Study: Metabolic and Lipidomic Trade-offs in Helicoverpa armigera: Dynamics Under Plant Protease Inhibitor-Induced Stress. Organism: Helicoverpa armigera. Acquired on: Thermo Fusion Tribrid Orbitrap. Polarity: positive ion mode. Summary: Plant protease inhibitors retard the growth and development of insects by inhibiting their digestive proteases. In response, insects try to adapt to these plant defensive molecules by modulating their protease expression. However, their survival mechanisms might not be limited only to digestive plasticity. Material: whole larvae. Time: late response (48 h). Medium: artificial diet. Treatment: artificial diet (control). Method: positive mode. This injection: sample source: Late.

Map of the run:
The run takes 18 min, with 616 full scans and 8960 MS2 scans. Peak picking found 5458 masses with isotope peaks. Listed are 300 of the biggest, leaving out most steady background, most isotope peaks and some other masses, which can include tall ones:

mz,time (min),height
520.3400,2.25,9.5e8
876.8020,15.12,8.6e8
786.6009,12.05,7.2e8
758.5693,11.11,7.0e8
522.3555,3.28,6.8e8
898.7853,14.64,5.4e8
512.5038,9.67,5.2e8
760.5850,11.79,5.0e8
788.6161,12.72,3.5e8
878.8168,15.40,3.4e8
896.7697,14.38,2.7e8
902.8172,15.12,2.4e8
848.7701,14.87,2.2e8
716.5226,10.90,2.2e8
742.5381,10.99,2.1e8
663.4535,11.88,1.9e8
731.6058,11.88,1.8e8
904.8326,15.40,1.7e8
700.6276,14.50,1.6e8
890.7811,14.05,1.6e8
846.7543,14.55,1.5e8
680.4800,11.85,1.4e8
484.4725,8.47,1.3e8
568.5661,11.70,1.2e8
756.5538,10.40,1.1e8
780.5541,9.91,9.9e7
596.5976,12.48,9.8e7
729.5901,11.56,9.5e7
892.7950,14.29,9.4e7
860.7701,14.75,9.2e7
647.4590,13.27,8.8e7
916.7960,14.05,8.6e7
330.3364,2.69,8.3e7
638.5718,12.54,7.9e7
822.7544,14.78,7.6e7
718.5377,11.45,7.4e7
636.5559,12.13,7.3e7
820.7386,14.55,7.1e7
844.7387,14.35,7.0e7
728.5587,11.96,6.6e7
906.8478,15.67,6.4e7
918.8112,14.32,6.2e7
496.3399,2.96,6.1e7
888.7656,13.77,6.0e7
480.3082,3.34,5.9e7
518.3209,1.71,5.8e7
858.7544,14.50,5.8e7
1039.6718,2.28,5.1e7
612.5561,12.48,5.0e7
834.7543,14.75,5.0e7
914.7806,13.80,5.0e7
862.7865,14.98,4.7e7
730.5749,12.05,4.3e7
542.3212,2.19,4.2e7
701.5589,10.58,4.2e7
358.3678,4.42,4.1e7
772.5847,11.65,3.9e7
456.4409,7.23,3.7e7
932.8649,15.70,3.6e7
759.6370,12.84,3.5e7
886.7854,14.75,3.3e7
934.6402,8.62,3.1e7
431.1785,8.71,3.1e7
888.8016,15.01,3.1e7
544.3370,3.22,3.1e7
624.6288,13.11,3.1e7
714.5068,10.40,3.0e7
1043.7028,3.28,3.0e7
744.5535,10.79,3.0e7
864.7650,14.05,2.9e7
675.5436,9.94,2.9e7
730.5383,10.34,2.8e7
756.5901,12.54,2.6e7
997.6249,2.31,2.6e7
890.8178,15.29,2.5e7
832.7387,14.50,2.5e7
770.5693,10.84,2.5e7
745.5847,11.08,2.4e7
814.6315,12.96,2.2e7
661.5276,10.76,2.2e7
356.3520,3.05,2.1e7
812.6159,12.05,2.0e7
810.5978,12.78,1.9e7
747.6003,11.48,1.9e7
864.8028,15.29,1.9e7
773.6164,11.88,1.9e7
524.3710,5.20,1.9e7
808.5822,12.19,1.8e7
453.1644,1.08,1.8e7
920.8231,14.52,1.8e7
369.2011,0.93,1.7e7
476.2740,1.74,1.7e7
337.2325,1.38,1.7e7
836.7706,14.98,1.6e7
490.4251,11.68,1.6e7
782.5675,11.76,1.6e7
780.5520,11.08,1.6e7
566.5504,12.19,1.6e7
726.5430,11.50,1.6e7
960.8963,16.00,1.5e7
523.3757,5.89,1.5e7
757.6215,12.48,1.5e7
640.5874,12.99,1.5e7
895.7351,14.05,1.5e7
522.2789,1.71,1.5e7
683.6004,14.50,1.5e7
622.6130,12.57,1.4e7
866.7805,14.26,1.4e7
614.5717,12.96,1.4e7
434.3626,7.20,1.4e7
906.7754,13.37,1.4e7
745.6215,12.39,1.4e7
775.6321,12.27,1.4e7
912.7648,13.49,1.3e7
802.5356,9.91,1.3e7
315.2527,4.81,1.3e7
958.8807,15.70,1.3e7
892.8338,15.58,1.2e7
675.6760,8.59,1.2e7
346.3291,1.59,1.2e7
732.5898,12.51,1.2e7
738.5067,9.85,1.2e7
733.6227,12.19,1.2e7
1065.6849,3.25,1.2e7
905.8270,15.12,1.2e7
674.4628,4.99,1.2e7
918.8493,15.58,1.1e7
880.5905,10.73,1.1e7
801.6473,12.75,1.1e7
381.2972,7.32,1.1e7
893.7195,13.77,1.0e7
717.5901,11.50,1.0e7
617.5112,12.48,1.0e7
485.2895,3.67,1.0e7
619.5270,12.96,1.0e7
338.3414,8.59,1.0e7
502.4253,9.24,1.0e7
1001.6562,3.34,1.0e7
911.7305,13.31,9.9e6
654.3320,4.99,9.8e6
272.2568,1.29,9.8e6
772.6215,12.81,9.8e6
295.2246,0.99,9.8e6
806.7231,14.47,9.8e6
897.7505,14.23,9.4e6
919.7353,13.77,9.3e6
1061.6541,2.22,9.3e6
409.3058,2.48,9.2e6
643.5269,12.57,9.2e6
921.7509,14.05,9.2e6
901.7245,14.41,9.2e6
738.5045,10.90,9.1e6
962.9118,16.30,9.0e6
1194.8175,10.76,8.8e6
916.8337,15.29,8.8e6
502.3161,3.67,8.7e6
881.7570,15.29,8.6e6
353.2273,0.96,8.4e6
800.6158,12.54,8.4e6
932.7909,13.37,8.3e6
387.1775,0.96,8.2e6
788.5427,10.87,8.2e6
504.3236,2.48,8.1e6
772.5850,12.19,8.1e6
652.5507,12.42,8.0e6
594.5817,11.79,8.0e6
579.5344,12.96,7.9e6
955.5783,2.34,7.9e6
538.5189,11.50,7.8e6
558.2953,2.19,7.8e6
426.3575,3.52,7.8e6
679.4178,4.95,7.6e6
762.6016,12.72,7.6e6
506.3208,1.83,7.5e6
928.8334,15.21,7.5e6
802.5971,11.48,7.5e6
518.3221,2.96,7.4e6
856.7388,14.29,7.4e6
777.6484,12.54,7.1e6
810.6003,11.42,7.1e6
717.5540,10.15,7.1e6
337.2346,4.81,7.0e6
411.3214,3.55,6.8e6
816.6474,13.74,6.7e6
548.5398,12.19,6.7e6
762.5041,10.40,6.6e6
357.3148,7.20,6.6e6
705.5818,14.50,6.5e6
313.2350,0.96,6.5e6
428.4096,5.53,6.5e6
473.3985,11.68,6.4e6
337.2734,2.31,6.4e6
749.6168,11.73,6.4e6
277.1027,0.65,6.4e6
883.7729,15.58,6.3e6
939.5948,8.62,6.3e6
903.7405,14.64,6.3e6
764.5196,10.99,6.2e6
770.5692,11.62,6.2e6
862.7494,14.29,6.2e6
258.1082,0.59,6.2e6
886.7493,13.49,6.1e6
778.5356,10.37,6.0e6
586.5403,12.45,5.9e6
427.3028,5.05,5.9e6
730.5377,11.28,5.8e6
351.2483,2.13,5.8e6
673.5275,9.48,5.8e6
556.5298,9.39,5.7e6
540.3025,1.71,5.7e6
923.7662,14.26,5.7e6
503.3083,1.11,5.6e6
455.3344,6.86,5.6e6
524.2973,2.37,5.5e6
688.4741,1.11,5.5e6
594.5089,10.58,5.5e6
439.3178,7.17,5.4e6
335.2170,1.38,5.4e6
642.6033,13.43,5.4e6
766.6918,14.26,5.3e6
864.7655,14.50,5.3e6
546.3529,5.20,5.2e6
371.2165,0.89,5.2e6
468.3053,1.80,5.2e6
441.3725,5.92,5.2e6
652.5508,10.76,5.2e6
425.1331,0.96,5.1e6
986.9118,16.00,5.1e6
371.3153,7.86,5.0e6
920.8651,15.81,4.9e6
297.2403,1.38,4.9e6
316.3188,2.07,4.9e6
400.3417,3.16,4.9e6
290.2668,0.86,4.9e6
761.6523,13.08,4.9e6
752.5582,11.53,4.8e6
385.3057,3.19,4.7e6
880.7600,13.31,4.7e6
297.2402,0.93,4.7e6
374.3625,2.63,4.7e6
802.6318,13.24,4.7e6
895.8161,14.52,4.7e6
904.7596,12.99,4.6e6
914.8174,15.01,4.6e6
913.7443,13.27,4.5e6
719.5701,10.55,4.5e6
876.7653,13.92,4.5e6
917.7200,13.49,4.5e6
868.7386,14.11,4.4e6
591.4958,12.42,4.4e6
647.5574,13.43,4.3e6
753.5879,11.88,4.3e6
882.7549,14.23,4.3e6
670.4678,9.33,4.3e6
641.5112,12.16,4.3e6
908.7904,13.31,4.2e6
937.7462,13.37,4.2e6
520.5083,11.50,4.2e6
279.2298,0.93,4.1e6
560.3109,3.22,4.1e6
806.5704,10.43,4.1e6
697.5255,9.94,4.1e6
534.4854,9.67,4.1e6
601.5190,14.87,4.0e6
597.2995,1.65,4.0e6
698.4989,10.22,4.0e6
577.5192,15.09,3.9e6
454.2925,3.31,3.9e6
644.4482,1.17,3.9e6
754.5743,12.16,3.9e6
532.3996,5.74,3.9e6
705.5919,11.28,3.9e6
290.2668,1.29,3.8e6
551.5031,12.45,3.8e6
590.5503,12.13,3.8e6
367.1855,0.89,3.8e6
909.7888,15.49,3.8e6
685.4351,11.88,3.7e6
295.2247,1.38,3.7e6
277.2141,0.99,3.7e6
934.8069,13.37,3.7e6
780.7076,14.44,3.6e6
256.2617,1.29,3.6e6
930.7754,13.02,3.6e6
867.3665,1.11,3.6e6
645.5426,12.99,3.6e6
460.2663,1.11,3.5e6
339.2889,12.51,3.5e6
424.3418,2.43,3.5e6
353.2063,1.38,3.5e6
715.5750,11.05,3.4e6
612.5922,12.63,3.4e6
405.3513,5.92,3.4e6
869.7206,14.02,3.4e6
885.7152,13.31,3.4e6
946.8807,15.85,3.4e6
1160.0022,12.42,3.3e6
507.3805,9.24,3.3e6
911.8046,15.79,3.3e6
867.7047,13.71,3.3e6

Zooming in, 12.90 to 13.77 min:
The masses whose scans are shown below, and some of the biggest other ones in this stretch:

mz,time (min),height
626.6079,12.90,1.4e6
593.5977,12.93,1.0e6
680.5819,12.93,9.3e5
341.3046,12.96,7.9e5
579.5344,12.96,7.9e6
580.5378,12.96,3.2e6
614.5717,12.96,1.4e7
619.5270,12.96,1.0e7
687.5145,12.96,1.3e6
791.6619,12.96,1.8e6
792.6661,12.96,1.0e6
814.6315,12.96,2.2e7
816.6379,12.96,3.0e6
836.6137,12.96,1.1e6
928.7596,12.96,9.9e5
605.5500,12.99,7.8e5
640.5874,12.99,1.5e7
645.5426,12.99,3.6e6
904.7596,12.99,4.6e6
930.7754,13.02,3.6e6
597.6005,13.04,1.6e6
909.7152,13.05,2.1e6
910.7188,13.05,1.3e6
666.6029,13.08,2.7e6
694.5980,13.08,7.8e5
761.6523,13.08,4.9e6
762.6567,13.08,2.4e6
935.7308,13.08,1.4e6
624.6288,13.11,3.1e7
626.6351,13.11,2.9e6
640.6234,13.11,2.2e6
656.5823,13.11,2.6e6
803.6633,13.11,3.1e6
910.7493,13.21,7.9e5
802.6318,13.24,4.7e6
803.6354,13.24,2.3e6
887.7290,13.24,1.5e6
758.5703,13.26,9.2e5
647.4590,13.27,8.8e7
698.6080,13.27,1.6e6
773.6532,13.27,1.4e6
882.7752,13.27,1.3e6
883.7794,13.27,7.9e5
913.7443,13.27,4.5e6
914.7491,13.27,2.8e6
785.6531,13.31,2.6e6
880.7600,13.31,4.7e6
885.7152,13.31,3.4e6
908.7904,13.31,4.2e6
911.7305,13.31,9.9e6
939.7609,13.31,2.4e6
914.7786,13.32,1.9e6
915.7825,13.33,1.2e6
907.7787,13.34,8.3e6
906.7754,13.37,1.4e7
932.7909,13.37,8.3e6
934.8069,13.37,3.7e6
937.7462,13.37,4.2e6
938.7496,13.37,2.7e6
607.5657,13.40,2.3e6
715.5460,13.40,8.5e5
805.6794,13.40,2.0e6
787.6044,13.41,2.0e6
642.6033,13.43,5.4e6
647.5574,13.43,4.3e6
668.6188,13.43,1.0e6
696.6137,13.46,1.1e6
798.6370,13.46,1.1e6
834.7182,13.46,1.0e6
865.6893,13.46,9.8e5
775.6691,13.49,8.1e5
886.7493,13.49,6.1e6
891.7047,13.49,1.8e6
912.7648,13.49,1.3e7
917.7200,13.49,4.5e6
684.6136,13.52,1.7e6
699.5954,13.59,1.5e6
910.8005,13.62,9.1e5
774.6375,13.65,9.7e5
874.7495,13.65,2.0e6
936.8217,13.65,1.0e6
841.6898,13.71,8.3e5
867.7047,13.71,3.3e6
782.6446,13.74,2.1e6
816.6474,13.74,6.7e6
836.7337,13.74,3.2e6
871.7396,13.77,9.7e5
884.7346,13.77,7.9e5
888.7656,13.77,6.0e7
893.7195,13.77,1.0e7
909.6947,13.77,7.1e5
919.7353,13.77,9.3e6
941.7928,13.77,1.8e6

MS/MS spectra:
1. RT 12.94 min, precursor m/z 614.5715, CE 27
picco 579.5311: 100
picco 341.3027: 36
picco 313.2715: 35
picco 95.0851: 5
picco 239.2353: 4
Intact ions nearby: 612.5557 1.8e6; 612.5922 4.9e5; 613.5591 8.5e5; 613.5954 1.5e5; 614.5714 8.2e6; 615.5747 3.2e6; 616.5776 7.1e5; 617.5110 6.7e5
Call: Level 3: DG 16:0_18:0 | C37H72O5 | [M+NH4]+.
Annotated peaks:
95.0851 C7H11+
239.2353 C16H31O+
313.2715 C19H37O3+
341.3027 C21H41O3+
579.5311 C37H71O4+ (loss of H2O + NH3)

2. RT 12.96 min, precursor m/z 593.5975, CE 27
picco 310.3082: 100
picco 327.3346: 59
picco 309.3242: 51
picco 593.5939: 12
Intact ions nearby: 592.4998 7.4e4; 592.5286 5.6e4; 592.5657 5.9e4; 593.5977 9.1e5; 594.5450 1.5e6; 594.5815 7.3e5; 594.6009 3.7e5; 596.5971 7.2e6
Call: [M+H]+ of C38H76N2O2; probably CCCCCCCCCCCCCCCCCC(=O)NCCNC(=O)CCCCCCCCCCCCCCCCC or a near isomer. Confidence 0.75.
Annotated peaks:
309.3242 C20H41N2+
310.3082 C20H40NO+
327.3346 C20H43N2O+
593.5939 precursor

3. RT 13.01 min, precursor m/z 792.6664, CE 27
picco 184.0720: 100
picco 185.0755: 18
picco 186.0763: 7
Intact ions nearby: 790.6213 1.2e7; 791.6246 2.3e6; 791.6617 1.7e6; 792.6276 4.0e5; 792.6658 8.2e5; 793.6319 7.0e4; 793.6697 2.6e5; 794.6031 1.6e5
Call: Tentative composition C44H92N2O7P+. What was isolated is the M+1 isotope of that ion. Confidence 0.71.

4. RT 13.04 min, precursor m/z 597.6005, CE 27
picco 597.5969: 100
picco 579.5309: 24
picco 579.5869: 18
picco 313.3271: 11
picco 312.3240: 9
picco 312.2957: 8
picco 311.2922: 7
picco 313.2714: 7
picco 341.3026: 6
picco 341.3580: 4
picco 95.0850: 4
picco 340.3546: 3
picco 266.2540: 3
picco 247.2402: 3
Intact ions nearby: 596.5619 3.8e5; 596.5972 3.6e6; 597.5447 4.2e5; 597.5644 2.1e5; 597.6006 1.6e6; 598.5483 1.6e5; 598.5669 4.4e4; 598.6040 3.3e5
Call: Composition C38H78NO3+; not identified further. What was isolated is the M+1 isotope of that ion.

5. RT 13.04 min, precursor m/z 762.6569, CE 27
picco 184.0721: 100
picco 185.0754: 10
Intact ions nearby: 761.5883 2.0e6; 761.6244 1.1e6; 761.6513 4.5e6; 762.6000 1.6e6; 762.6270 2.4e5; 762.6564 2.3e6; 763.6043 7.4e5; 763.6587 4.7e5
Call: Likely the lipid SM 38:0;O2 (C43H89N2O6P, [M+H]+). What was isolated is the M+1 isotope of that ion. Confidence 0.82.

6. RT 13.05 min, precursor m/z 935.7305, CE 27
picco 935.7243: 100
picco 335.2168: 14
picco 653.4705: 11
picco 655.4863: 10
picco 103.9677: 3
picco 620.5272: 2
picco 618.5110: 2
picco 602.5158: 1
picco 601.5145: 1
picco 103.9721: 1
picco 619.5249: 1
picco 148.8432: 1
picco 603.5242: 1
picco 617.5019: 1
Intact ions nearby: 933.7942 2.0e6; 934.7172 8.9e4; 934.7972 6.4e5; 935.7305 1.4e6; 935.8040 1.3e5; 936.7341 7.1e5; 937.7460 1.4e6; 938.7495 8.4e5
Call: Tentative composition C57H100NaO8+.
Annotated peaks:
335.2168 C18H32NaO4+
653.4705 C39H66NaO6+
655.4863 C39H68NaO6+
935.7243 precursor

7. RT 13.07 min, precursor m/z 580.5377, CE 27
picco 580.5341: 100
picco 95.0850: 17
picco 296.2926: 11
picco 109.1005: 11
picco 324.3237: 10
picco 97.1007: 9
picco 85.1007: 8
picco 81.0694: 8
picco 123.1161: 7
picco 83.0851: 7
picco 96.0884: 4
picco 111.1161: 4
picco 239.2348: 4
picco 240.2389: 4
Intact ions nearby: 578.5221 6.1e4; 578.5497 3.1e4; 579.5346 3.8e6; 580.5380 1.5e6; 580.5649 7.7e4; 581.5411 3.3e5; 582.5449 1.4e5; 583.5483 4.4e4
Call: Tentative composition C37H71O4+.

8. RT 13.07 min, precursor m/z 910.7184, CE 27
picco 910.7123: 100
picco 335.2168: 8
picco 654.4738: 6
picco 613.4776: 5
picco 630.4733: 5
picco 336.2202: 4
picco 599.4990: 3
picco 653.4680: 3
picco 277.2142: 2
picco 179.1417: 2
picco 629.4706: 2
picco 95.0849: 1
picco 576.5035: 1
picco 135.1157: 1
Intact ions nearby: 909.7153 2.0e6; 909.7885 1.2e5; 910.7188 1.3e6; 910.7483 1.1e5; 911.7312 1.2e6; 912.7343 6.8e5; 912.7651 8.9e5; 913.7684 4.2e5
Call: Tentative composition C55H98NaO8+.

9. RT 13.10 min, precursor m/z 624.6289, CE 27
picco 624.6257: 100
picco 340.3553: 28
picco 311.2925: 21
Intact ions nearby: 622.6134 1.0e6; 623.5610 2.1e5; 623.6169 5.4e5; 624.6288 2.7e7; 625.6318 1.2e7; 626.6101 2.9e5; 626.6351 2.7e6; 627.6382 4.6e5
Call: C40H82NO3+; most likely C40H81NO3 as [M+H]+. No structure assigned. Confidence 0.96.
Annotated peaks:
311.2925 C20H39O2+
340.3553 C22H46NO+
624.6257 precursor

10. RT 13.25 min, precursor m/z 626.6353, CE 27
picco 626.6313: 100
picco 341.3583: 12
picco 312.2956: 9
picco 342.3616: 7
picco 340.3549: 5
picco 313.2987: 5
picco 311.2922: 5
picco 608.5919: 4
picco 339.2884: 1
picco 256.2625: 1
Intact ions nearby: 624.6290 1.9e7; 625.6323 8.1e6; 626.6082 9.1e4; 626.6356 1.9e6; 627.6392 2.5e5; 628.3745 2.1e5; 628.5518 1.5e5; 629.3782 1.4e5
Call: Tentative composition C40H82NO3+. What was isolated is the M+2 isotope of that ion.

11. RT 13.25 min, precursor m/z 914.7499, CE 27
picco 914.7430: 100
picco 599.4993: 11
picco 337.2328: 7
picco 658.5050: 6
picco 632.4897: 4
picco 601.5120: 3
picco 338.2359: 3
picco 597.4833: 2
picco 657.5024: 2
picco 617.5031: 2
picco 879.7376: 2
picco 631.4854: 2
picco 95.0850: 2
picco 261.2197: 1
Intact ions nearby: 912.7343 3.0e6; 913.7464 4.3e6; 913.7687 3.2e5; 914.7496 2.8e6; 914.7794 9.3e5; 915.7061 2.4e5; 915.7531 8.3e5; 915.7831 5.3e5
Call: Tentative composition C55H102NaO8+.

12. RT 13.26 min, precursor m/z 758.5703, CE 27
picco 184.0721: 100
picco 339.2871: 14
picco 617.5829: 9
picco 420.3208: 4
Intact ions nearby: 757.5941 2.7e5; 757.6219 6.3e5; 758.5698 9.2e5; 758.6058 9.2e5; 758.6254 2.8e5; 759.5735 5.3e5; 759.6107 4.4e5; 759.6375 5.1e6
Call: C42H81NO8P+; most likely C42H80NO8P as [M+H]+. No structure assigned. Confidence 0.97. The spectrum may be mixed.
Annotated peaks:
184.0721 C5H15NO4P+
339.2871 C21H39O3+
420.3208 C22H47NO4P+
617.5829 C41H77O3+

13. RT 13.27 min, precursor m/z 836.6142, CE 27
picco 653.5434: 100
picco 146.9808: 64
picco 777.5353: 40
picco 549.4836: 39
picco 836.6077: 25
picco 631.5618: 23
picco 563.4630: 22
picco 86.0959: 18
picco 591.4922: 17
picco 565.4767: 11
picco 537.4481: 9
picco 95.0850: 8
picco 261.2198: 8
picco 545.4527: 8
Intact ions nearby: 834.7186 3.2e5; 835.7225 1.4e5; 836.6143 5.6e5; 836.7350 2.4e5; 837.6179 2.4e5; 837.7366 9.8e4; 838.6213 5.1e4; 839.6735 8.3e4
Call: Likely the lipid PC 38:2 (C46H88NO8P, [M+Na]+). Confidence 0.76.
Annotated peaks:
86.0959 C5H12N+
95.0850 C7H11+
146.9808 C2H5NaO4P+
261.2198 C18H29O+
565.4767 C33H66NaO5+
777.5353 C43H79NaO8P+ (loss of C3H9N)
836.6077 precursor

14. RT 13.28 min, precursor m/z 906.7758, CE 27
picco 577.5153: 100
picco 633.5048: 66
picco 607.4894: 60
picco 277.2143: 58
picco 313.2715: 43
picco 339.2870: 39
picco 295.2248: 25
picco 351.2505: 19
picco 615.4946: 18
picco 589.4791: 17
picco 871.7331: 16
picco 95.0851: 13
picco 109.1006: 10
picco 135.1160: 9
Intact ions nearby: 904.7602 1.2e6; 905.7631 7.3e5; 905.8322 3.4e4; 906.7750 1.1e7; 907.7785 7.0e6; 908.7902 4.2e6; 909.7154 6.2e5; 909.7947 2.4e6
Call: Tentative composition C55H104NO8+.
Annotated peaks:
95.0851 C7H11+
109.1006 C8H13+
135.1160 C10H15+
277.2143 C18H29O2+
295.2248 C18H31O3+
313.2715 C19H37O3+
339.2870 C21H39O3+
351.2505 C21H35O4+
577.5153 C37H69O4+
589.4791 C37H65O5+
607.4894 C37H67O6+
633.5048 C39H69O6+
871.7331 C55H99O7+ (loss of H2O + NH3)

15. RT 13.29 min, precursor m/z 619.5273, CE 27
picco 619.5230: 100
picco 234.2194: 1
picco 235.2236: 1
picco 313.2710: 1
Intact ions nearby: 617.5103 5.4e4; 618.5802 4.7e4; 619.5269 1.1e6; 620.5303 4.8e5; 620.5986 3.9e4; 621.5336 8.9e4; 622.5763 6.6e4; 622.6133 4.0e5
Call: This mass peaks at the same time as that of scan 1, and together they fit one molecule, C37H72O5, as [M+NH4]+ there and [M+Na]+ here. The ion is then C37H72NaO5+.

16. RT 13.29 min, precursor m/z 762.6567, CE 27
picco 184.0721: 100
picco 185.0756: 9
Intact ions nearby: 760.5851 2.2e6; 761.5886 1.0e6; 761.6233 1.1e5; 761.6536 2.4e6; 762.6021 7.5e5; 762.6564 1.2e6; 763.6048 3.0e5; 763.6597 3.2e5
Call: Likely the lipid SM 38:0;O2 (C43H89N2O6P, [M+H]+). What was isolated is the M+1 isotope of that ion. Confidence 0.82.

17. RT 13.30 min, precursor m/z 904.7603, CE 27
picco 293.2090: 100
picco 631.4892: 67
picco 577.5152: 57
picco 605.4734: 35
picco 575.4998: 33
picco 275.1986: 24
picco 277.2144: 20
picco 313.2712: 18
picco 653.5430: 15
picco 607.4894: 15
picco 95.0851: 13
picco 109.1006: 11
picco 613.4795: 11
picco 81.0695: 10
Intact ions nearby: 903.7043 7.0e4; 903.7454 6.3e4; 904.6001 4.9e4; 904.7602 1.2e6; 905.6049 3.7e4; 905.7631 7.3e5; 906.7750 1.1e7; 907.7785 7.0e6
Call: Tentative composition C55H102NO8+.
Annotated peaks:
81.0695 C6H9+
95.0851 C7H11+
109.1006 C8H13+
275.1986 C18H27O2+
277.2144 C18H29O2+
293.2090 C18H29O3+
313.2712 C19H37O3+
575.4998 C37H67O4+
577.5152 C37H69O4+
605.4734 C37H65O6+
607.4894 C37H67O6+
631.4892 C39H67O6+

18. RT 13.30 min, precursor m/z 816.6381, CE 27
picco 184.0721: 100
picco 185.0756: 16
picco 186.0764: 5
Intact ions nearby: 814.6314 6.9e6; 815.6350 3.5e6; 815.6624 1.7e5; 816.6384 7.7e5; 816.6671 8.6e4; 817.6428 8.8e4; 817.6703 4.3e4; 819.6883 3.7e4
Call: [M+H]+ of PC 38:2, C46H88NO8P. What was isolated is the M+2 isotope of that ion. Confidence 0.91.

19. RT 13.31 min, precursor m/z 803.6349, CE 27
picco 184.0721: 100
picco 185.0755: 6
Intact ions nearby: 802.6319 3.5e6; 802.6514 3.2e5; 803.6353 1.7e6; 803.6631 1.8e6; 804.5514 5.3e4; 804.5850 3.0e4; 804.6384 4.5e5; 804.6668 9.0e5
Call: [M+H]+ of PC 37:1, C45H88NO8P. What was isolated is the M+1 isotope of that ion. Confidence 0.91. The spectrum may be mixed.

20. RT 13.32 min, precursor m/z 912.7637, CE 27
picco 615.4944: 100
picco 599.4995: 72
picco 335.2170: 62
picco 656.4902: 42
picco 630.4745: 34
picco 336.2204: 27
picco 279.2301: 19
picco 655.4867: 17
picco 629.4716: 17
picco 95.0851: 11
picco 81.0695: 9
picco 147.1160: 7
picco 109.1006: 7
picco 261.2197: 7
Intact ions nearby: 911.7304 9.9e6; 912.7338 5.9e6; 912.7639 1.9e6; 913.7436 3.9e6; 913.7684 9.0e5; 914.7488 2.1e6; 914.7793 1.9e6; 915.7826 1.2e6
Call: Tentative composition C57H102NO7+. The spectrum may be mixed.
Annotated peaks:
81.0695 C6H9+
95.0851 C7H11+
109.1006 C8H13+
147.1160 C11H15+
261.2197 C18H29O+
279.2301 C18H31O2+
599.4995 C39H67O4+
615.4944 C39H67O5+
629.4716 C39H65O6+
655.4867 C41H67O6+

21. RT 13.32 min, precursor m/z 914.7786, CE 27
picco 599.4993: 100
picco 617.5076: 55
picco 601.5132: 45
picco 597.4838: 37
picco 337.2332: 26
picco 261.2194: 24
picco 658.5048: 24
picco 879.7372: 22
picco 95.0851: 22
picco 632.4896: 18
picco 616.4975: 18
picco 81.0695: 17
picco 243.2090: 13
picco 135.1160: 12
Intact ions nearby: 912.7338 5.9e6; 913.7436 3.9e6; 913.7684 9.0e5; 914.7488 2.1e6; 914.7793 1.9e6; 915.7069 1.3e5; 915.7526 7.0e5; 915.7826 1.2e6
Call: C57H104NO7+; most likely C57H100O7 as [M+NH4]+. No structure assigned. Confidence 0.90. The spectrum may be mixed.
Annotated peaks:
81.0695 C6H9+
95.0851 C7H11+
135.1160 C10H15+
243.2090 C18H27+
261.2194 C18H29O+
597.4838 C39H65O4+
599.4993 C39H67O4+
601.5132 C39H69O4+
617.5076 C39H69O5+
879.7372 C57H99O6+ (loss of H2O + NH3)

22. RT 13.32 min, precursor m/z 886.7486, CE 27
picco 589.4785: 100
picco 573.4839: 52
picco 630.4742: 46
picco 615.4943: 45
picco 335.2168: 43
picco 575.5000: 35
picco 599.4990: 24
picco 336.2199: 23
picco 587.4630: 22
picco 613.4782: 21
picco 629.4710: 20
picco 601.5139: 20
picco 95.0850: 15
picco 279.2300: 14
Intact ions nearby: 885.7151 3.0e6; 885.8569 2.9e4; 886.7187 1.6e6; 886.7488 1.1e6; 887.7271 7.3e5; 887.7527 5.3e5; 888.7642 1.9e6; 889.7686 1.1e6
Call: Tentative composition C55H100NO7+. The spectrum may be mixed.
Annotated peaks:
95.0850 C7H11+
279.2300 C18H31O2+
573.4839 C37H65O4+
575.5000 C37H67O4+
587.4630 C37H63O5+
589.4785 C37H65O5+
599.4990 C39H67O4+
601.5139 C39H69O4+
613.4782 C39H65O5+
615.4943 C39H67O5+

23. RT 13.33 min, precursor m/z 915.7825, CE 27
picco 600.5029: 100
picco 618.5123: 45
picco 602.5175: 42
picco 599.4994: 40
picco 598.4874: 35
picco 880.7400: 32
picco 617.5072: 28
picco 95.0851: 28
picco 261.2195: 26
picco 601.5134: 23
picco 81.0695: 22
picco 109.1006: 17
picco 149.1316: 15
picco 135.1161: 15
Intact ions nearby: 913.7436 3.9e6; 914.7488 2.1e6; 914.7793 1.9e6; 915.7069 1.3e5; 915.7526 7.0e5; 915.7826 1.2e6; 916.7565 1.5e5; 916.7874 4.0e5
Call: Composition C57H104NO7+; not identified further. What was isolated is the M+1 isotope of that ion.

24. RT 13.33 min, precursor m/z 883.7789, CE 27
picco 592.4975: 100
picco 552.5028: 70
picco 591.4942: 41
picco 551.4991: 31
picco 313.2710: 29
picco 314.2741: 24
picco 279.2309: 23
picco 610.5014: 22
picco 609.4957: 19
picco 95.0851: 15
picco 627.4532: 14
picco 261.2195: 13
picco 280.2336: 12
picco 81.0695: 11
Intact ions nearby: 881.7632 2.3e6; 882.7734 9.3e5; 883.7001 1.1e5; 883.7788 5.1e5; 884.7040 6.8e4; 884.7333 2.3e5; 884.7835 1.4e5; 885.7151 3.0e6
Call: Tentative composition C53H104NO8+. What was isolated is the M+1 isotope of that ion.

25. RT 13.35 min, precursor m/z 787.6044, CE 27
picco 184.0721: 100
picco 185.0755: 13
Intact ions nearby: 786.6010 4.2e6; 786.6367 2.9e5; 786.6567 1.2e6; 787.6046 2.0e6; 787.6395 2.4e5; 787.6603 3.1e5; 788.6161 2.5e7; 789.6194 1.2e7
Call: Composition C44H85NO8P+; not identified further. What was isolated is the M+1 isotope of that ion. Confidence 0.98.

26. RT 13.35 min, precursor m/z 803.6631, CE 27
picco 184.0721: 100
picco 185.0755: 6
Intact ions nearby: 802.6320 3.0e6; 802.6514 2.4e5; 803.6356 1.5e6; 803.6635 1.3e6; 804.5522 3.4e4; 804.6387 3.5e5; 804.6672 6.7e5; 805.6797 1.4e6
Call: Tentative composition C45H92N2O7P+. Confidence 0.72. The spectrum may be mixed.
Annotated peaks:
184.0721 C5H15NO4P+

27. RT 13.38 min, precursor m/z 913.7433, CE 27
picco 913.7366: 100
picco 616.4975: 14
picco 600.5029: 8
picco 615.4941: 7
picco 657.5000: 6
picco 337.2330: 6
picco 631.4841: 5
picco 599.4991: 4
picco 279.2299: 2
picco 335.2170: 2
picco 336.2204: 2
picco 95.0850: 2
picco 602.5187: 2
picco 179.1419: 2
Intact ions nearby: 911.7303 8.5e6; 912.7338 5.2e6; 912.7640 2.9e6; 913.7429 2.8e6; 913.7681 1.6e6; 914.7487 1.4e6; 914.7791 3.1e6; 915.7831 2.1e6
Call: Tentative composition C55H102NaO8+.
Annotated peaks:
95.0850 C7H11+
179.1419 C12H19O+
279.2299 C18H31O2+
335.2170 C18H32NaO4+
337.2330 C18H34NaO4+
657.5000 C39H70NaO6+
913.7366 precursor

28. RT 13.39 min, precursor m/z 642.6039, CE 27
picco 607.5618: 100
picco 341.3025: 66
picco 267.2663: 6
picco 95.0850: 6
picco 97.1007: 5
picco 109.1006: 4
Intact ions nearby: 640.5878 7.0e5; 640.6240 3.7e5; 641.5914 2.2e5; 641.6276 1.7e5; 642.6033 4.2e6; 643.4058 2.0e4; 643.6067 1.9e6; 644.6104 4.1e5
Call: Level 3: DG 18:0_18:0 | C39H76O5 | [M+NH4]+.
Annotated peaks:
95.0850 C7H11+
97.1007 C7H13+
109.1006 C8H13+
267.2663 C18H35O+
341.3025 C21H41O3+
607.5618 C39H75O4+ (loss of H2O + NH3)

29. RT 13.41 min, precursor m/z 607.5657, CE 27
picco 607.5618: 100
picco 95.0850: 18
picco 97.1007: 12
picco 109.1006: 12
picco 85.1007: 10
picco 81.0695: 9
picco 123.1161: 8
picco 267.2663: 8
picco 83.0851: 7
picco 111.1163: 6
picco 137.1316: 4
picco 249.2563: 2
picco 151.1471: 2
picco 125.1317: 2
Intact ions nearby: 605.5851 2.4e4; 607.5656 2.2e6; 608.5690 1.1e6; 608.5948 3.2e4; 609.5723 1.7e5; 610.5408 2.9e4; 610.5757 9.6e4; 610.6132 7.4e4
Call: Comes out with scan 28, and the two masses fit one molecule, C39H76O5, as [M+NH4]+ there and [M+H-H2O]+ here. So this ion is probably C39H75O4+.
Annotated peaks:
81.0695 C6H9+
83.0851 C6H11+
85.1007 C6H13+
95.0850 C7H11+
97.1007 C7H13+
109.1006 C8H13+
111.1163 C8H15+
123.1161 C9H15+
125.1317 C9H17+
137.1316 C10H17+
151.1471 C11H19+
249.2563 C18H33+
267.2663 C18H35O+
607.5618 precursor

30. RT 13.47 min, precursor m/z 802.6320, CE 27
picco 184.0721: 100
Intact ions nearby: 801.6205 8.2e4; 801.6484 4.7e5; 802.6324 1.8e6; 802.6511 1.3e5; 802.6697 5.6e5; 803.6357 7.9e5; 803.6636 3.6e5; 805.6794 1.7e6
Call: Fragments are those of a phosphatidylcholine. Mass fits PC 37:1, C45H88NO8P, as [M+H]+.
Annotated peaks:
184.0721 C5H15NO4P+

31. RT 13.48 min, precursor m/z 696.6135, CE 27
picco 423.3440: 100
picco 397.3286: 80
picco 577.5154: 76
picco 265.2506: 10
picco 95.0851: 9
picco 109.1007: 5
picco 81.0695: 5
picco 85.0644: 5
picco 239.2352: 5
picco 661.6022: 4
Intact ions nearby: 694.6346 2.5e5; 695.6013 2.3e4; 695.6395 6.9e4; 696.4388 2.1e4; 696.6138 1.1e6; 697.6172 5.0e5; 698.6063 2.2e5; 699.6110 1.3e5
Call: C42H82NO6+; most likely C42H78O6 as [M+NH4]+. No structure assigned. Confidence 0.97.
Annotated peaks:
81.0695 C6H9+
85.0644 C5H9O+
95.0851 C7H11+
109.1007 C8H13+
239.2352 C16H31O+
265.2506 C18H33O+
397.3286 C24H45O4+
423.3440 C26H47O4+
577.5154 C37H69O4+

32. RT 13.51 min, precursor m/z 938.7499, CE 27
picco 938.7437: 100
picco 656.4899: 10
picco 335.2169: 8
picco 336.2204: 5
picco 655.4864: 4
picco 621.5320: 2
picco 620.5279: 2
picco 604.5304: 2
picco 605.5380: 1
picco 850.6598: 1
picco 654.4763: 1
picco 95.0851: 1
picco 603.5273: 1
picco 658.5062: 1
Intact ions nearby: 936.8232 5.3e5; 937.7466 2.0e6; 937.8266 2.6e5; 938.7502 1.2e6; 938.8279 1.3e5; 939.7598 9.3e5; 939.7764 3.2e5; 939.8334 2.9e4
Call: Tentative composition C57H102NaO8+. What was isolated is the M+1 isotope of that ion.

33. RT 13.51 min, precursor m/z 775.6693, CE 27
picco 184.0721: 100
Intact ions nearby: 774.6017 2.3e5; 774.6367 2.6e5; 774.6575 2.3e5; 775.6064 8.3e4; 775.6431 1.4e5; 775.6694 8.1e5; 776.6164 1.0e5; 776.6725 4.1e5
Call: SM 39:0;O2, C44H91N2O6P, [M+H]+; sphingomyelin by its class-specific fragments.
Annotated peaks:
184.0721 C5H15NO4P+

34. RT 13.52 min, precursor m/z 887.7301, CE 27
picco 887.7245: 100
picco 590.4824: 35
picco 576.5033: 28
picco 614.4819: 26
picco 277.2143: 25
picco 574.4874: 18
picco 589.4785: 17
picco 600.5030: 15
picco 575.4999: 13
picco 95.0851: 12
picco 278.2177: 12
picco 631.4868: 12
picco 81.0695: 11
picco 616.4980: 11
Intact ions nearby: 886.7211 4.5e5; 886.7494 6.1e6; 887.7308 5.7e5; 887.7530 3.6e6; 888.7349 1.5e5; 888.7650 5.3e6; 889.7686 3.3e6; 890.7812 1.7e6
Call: Tentative composition C53H100NaO8+. The spectrum may be mixed.
Annotated peaks:
81.0695 C6H9+
95.0851 C7H11+
277.2143 C18H29O2+
614.4819 C37H67NaO5+•
631.4868 C37H68NaO6+
887.7245 precursor

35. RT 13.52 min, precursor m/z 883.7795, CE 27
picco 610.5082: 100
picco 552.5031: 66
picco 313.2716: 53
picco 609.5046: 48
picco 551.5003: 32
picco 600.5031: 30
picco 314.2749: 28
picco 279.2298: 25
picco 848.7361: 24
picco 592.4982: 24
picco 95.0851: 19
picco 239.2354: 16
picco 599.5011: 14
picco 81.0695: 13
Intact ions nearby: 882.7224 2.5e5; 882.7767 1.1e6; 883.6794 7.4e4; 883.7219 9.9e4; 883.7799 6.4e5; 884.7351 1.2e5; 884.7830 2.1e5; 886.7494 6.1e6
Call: Tentative composition C53H104NO8+. What was isolated is the M+1 isotope of that ion.

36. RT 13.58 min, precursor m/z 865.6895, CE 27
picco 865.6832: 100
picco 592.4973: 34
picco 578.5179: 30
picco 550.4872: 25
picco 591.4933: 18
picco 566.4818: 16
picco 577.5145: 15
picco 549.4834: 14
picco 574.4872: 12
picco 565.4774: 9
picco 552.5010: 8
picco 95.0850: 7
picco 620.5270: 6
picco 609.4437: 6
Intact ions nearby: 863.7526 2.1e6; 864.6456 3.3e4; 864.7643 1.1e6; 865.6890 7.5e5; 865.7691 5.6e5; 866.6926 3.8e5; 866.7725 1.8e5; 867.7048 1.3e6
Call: Tentative composition C53H94NaO7+. Confidence 0.89. Likely class: Glycerolipids. This scan alone may not settle the call.
Annotated peaks:
95.0850 C7H11+
609.4437 C37H62NaO5+
865.6832 precursor

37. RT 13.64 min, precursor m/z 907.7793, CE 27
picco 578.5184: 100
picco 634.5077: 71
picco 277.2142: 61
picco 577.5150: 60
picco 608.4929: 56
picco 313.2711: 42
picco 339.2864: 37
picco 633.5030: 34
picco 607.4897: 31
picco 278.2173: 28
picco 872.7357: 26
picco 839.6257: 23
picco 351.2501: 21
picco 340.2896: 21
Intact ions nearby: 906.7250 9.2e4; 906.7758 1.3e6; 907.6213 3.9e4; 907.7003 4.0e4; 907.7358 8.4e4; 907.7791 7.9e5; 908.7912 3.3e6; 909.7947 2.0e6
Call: Tentative composition C55H104NO8+. What was isolated is the M+1 isotope of that ion.

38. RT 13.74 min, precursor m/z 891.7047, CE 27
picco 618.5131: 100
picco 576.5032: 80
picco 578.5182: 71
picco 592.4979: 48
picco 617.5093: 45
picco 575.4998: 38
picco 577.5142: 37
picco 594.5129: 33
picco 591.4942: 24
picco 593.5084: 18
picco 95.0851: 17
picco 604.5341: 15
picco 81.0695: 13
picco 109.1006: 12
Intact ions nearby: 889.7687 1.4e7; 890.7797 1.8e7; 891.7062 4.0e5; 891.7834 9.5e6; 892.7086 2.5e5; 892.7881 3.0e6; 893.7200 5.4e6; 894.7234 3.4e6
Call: Tentative composition C55H96NaO7+. The spectrum may be mixed.
Annotated peaks:
81.0695 C6H9+
95.0851 C7H11+
109.1006 C8H13+

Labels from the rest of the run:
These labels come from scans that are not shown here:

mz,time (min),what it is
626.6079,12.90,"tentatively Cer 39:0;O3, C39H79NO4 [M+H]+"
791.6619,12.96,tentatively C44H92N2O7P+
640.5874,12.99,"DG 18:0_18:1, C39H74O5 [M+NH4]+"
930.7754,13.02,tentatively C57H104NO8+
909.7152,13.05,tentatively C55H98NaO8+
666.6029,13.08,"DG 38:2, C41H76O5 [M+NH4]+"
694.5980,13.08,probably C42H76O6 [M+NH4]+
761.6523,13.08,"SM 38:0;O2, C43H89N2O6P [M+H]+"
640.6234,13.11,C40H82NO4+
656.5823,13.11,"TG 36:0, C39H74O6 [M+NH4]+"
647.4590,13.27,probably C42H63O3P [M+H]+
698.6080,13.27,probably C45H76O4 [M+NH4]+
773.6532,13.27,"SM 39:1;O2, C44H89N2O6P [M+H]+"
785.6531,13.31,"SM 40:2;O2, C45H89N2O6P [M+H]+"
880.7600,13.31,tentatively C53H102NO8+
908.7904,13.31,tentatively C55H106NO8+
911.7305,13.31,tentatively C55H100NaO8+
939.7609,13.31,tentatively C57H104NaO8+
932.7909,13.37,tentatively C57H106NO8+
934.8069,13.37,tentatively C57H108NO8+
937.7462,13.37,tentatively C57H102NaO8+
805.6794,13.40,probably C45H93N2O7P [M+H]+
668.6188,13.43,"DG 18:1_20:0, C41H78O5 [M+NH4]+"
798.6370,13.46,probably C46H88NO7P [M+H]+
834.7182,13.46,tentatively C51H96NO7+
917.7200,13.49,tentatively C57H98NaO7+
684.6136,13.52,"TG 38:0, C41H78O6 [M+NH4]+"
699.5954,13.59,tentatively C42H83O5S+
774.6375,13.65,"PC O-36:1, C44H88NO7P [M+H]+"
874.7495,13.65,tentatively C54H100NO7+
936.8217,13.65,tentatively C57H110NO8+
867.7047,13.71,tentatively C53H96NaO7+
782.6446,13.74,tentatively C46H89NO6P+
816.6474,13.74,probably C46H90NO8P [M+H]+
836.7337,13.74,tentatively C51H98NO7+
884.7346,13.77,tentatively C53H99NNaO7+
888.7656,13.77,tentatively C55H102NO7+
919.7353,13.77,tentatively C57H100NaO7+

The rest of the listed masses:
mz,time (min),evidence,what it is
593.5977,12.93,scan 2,"likely CCCCCCCCCCCCCCCCCC(=O)NCCNC(=O)CCCCCCCCCCCCCCCCC or an isomer, C38H76N2O2 [M+H]+, usually a lab contaminant"
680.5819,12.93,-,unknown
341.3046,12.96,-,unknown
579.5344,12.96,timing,probably [M+H-H2O]+ of the molecule that gives 614.5717 (DG 16:0_18:0)
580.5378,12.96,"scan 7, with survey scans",probably an isotope peak of 579.5344
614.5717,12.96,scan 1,"DG 16:0_18:0, C37H72O5 [M+NH4]+"
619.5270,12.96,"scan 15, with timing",probably [M+Na]+ of the molecule that gives 614.5717 (DG 16:0_18:0)
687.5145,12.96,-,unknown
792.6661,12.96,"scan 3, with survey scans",probably an isotope peak of 791.6619
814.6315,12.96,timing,probably [M+H]+ of the molecule that gives 836.6137 (likely PC 38:2)
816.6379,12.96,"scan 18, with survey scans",probably an isotope peak of 814.6315
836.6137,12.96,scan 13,"likely PC 38:2, C46H88NO8P [M+Na]+"
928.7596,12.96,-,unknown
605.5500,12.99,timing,probably [M+H-H2O]+ of the molecule that gives 640.5874 (DG 18:0_18:1)
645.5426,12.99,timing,probably [M+Na]+ of the molecule that gives 640.5874 (DG 18:0_18:1)
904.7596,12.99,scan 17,tentatively C55H102NO8+
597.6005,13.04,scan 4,perhaps an isotope peak of C38H78NO3+
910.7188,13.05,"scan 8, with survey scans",probably an isotope peak of 909.7152
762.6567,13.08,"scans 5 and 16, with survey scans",probably an isotope peak of 761.6523
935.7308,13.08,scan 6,tentatively C57H100NaO8+
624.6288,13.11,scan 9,probably C40H81NO3 [M+H]+
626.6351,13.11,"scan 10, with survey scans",probably an isotope peak of 624.6288
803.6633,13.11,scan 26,tentatively C45H92N2O7P+ (the spectrum may be mixed)
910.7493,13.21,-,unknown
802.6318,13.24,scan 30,"PC 37:1, C45H88NO8P [M+H]+"
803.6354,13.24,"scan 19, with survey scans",probably an isotope peak of 802.6318
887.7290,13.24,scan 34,tentatively C53H100NaO8+ (the spectrum may be mixed)
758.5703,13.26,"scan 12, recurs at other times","probably C42H80NO8P [M+H]+ (the spectrum may be mixed) (perhaps background, or a peak's tail)"
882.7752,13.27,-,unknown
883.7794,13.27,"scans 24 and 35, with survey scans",probably an isotope peak of 882.7752
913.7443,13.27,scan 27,tentatively C55H102NaO8+
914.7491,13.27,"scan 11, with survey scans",probably an isotope peak of 913.7443
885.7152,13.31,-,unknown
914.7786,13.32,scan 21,probably C57H100O7 [M+NH4]+ (the spectrum may be mixed)
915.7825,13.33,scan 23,perhaps an isotope peak of C57H104NO7+
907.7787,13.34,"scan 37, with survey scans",probably an isotope peak of 906.7754
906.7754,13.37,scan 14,tentatively C55H104NO8+
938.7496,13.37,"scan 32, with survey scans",probably an isotope peak of 937.7462
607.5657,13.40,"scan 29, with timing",probably [M+H-H2O]+ of the molecule that gives 642.6033 (DG 18:0_18:0)
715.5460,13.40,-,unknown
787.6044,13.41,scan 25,perhaps an isotope peak of C44H85NO8P+
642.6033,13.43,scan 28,"DG 18:0_18:0, C39H76O5 [M+NH4]+"
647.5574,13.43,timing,probably [M+Na]+ of the molecule that gives 642.6033 (DG 18:0_18:0)
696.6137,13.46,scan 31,probably C42H78O6 [M+NH4]+
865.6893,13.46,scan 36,tentatively C53H94NaO7+
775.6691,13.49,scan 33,"SM 39:0;O2, C44H91N2O6P [M+H]+"
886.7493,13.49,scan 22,tentatively C55H100NO7+ (the spectrum may be mixed)
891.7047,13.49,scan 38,tentatively C55H96NaO7+ (the spectrum may be mixed)
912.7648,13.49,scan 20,tentatively C57H102NO7+ (the spectrum may be mixed)
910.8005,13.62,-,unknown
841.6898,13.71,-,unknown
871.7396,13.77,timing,probably [M+H]+ of the molecule that gives 888.7656 (tentatively C55H98O7)
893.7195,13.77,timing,probably [M+Na]+ of the molecule that gives 888.7656 (tentatively C55H98O7)
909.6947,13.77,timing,probably [M+K]+ of the molecule that gives 888.7656 (tentatively C55H98O7)
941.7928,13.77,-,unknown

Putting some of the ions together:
- At 12.96 min, 3 masses probably come from one molecule, DG 16:0_18:0 (C37H72O5): 614.5717 [M+NH4]+, 619.5270 [M+Na]+ and 579.5344 [M+H-H2O]+.
- At 12.96 min, 2 masses probably come from one molecule, likely PC 38:2 (C46H88NO8P): 836.6137 [M+Na]+ and 814.6315 [M+H]+.
- At 12.99 min, 3 masses probably come from one molecule, DG 18:0_18:1 (C39H74O5): 640.5874 [M+NH4]+, 645.5426 [M+Na]+ and 605.5500 [M+H-H2O]+.
- At 13.43 min, 3 masses probably come from one molecule, DG 18:0_18:0 (C39H76O5): 642.6033 [M+NH4]+, 647.5574 [M+Na]+ and 607.5657 [M+H-H2O]+.
- At 13.77 min, 4 masses probably come from one molecule, C55H98O7: 888.7656 [M+NH4]+, 871.7396 [M+H]+, 893.7195 [M+Na]+ and 909.6947 [M+K]+.